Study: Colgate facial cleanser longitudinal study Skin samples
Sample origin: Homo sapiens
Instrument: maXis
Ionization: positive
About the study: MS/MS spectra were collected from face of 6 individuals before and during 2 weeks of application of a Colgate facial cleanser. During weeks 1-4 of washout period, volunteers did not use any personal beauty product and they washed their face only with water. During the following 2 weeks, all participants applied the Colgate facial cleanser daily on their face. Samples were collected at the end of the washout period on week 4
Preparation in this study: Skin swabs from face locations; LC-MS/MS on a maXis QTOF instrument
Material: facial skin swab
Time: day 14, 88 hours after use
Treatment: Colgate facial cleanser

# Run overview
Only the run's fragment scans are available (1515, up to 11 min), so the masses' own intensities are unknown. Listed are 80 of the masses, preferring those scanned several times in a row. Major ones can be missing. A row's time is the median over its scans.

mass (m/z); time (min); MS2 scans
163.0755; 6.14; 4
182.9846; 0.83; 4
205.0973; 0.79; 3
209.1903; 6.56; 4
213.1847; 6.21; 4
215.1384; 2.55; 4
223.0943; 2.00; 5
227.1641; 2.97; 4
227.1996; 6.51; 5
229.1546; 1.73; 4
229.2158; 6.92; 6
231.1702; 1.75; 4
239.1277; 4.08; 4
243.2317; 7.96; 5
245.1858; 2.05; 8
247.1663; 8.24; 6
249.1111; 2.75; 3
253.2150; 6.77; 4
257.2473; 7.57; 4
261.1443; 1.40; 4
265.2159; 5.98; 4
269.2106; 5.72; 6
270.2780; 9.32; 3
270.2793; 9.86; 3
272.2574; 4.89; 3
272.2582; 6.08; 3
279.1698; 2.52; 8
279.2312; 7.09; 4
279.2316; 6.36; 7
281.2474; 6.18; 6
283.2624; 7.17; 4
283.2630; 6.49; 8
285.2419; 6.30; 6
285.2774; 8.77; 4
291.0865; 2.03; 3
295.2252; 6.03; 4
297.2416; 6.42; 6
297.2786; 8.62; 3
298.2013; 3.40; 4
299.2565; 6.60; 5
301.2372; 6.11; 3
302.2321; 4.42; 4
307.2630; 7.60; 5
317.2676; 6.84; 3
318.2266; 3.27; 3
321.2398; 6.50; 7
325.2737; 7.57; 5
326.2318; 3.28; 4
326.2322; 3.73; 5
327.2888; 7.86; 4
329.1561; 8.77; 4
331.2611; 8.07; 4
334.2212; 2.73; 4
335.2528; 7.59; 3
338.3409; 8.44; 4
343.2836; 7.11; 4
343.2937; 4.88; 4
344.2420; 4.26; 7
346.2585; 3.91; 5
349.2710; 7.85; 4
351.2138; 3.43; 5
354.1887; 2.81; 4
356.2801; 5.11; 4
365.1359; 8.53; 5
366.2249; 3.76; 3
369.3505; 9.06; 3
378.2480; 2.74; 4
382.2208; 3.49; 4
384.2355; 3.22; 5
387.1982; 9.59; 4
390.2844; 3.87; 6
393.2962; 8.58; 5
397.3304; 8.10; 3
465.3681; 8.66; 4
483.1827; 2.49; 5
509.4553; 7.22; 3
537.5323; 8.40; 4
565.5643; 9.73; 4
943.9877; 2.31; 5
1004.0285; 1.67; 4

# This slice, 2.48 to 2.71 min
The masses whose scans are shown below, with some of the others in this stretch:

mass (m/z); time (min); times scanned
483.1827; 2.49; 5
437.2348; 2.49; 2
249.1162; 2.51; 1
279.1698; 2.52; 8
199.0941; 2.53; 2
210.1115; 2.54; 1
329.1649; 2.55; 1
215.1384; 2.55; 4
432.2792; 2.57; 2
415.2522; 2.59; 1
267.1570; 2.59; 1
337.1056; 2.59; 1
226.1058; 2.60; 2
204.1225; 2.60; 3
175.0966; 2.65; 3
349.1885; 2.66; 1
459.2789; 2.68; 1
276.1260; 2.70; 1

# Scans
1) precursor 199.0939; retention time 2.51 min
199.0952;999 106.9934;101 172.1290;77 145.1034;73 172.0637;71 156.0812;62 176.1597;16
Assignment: Ion formula C8H16NaO4+; adduct and structure open. Another ion of the same compound would help confirm this.

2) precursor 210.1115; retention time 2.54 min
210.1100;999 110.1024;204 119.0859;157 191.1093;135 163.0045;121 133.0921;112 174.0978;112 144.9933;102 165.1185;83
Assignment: Best ion formula, uncertain: C9H17NNaO3+. Another ion of the same compound would help confirm this.

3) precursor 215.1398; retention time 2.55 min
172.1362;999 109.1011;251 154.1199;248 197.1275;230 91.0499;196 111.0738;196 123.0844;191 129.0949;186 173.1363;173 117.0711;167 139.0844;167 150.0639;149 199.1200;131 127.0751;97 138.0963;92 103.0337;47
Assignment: Ion formula C10H19N2O3+; adduct and structure open. A better scan would help confirm this. Much of the strong signal is not assigned to this ion.

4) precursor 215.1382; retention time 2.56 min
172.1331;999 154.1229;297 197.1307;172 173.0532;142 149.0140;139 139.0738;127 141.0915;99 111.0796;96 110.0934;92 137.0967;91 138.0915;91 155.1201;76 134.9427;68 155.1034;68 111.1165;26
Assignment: Likely formula C10H18N2O3 ([M+H]+, ion C10H19N2O3+).
Peaks: 111.0796: C7H11O+ | 137.0967: C9H13O+ (loss of CH6N2O2) | 138.0915: C8H12NO+ (loss of C2H7NO2) | 139.0738: C8H11O2+ (loss of C2H8N2O) | 141.0915: C8H13O2+ (loss of C2H6N2O) | 154.1229: C9H16NO+ (loss of CH3NO2) | 172.1331: C9H18NO2+ (loss of HNCO)
Chance of each structure for C10H18N2O3 [M+H]+: Dethiobiotin, CC1NC(=O)NC1CCCCCC(=O)O, p=0.37 | 2-[1-[(carbamoylamino)methyl]cyclohexyl]acetic acid, NC(=O)NCC1(CC(=O)O)CCCCC1, p=0.16 | none of these, p=0.47

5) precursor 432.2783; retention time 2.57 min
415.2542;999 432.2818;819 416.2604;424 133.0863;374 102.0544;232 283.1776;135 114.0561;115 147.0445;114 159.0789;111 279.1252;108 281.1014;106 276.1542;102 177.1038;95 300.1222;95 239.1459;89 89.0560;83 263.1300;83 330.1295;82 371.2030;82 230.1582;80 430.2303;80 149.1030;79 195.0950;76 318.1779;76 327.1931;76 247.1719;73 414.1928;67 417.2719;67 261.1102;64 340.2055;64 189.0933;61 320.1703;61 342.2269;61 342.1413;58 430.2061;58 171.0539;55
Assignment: Ion formula C18H42NO10+; adduct and structure open. Likely class: Organooxygen compounds. A better scan would help confirm this.
Peaks: 133.0863: C6H13O3+ | 147.0445: C9H7O2+ | 159.0789: C11H11O+ | 342.2269: C18H32NO5+ | 415.2542: C18H39O10+ (loss of NH3) | 432.2818: C18H42NO10+ precursor

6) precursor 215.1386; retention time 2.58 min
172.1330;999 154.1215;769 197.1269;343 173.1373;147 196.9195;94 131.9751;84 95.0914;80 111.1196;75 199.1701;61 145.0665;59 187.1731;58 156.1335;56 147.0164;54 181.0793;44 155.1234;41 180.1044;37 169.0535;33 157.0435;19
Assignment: Likely formula C10H18N2O3 ([M+H]+, ion C10H19N2O3+). A better scan would help confirm this.
Peaks: 154.1215: C9H16NO+ (loss of CH3NO2) | 172.1330: C9H18NO2+ (loss of HNCO) | 197.1269: C10H17N2O2+ (loss of H2O)
Chance of each structure for C10H18N2O3 [M+H]+: Dethiobiotin, CC1NC(=O)NC1CCCCCC(=O)O, p=0.23 | none of these, p=0.77

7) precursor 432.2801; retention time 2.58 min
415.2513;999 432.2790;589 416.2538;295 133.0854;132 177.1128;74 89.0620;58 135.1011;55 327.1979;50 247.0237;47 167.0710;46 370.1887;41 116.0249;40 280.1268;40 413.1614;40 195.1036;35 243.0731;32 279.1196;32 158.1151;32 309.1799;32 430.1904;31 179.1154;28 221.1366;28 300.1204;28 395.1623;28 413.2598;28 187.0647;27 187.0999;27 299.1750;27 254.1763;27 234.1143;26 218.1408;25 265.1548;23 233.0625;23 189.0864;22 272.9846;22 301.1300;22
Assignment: Likely Nonaethylene glycol, OCCOCCOCCOCCOCCOCCOCCOCCOCCO (C18H38O10, [M+NH4]+). Likely class: Organooxygen compounds.
Peaks: 133.0854: C6H13O3+ from *CCOCCOCCO | 135.1011: C6H15O3+ from *CCOCCOCCO | 167.0710: C9H11O3+ | 177.1128: C8H17O4+ from *CCOCCOCCOCCO | 415.2513: C18H39O10+ (loss of NH3) | 432.2790: C18H42NO10+ precursor
Chance of each structure for C18H38O10 [M+NH4]+: Nonaethylene glycol, OCCOCCOCCOCCOCCOCCOCCOCCOCCO, p=0.80 | none of these, p=0.20

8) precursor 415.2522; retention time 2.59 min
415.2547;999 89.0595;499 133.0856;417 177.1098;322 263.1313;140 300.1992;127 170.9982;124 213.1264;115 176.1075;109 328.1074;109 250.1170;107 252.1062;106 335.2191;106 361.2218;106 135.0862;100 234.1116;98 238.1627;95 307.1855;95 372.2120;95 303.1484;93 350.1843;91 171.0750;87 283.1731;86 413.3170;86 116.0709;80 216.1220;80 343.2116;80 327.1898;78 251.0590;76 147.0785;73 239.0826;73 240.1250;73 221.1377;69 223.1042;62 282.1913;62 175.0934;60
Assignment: Comes out with scan 7, and the two masses fit one molecule, C18H38O10, as [M+NH4]+ there and [M+H]+ here. Likely Nonaethylene glycol, OCCOCCOCCOCCOCCOCCOCCOCCOCCO (C18H38O10, [M+H]+).

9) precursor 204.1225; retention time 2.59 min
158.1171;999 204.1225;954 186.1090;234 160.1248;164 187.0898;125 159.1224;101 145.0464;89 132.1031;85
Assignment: Ion formula C9H18NO4+; adduct and structure open. A better scan would help confirm this.
Peaks: 158.1171: C8H16NO2+ (loss of CH2O2) | 204.1225: C9H18NO4+ precursor

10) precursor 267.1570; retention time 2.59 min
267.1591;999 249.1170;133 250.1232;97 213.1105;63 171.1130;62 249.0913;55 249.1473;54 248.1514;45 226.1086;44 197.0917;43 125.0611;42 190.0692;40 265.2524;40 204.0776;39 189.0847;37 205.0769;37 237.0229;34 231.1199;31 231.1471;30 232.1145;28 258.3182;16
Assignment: Best ion formula, uncertain: C15H23O4+. A better scan would help confirm this.

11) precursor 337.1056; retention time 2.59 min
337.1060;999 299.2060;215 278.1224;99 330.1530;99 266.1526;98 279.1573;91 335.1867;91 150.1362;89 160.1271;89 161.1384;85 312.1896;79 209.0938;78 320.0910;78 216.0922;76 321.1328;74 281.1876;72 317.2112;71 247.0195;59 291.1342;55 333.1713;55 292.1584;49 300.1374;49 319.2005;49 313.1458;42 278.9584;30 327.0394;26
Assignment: Best ion formula, uncertain: C18H18NaO5+. Another ion of the same compound would help confirm this.

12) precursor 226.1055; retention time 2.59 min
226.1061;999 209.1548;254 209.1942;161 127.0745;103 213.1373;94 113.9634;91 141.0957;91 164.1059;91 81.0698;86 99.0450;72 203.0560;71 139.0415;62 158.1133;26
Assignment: Ion formula C9H17NNaO4+; adduct and structure open. Another ion of the same compound would help confirm this.

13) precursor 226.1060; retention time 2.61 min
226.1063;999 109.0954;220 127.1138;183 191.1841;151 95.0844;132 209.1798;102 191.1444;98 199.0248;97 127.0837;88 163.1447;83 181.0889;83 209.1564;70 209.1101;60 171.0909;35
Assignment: Ion formula C9H17NNaO4+; adduct and structure open. Another ion of the same compound would help confirm this.

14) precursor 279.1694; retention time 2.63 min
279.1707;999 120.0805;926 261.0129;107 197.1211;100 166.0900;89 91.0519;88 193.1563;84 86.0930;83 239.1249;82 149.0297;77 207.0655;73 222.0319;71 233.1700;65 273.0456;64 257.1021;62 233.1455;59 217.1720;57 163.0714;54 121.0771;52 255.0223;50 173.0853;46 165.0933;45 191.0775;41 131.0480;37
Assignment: Likely formula C15H22N2O3 ([M+H]+, ion C15H23N2O3+). Likely class: Carboxylic acids and derivatives.
Peaks: 120.0805: C8H10N+ | 121.0771: C7H9N2+ | 279.1707: C15H23N2O3+ precursor

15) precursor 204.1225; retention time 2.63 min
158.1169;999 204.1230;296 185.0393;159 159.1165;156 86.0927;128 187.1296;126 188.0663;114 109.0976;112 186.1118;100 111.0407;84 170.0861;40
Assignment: Ion formula C9H18NO4+; adduct and structure open. Likely class: Carboxylic acids and derivatives. A better scan would help confirm this.
Peaks: 158.1169: C8H16NO2+ (loss of CH2O2) | 186.1118: C9H16NO3+ (loss of H2O) | 204.1230: C9H18NO4+ precursor

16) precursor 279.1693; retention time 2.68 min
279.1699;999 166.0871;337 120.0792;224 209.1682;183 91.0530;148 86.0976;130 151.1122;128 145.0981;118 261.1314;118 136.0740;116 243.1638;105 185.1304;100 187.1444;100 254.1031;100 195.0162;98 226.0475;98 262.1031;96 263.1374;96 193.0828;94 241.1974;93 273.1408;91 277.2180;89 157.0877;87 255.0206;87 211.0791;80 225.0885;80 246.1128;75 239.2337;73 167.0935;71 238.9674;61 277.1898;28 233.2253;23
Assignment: Ion formula C15H23N2O3+; adduct and structure open. A better scan would help confirm this.

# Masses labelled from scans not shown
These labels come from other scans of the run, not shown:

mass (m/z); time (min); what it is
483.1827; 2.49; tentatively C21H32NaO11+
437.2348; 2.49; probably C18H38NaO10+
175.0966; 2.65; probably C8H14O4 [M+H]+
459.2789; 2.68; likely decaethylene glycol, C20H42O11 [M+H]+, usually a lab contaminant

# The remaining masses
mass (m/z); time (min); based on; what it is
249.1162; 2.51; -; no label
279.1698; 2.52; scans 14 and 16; probably C15H22N2O3 [M+H]+
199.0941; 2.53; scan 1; probably C8H16NaO4+
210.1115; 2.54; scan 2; tentatively C9H17NNaO3+
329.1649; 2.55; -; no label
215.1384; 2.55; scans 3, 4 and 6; probably C10H18N2O3 [M+H]+
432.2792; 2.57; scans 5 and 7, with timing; probably [M+NH4]+ of the molecule that gives 415.2522 (likely Nonaethylene glycol), usually a lab contaminant
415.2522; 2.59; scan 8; likely Nonaethylene glycol, C18H38O10 [M+H]+, usually a lab contaminant
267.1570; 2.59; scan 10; tentatively C15H23O4+
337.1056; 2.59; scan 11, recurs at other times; tentatively C18H18NaO5+ (perhaps background, or a peak's tail)
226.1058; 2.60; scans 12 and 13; probably C9H17NNaO4+
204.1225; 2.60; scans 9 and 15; probably C9H18NO4+
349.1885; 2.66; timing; probably [2M+H]+ of the molecule that gives 175.0966 (C8H14O4)
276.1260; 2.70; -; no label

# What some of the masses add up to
- At 2.59 min, 2 masses probably come from one molecule, likely Nonaethylene glycol (C18H38O10), usually a lab contaminant: 415.2522 [M+H]+ and 432.2792 [M+NH4]+.
- At 2.65 min, 2 masses probably come from one molecule, C8H14O4: 175.0966 [M+H]+ and 349.1885 [2M+H]+.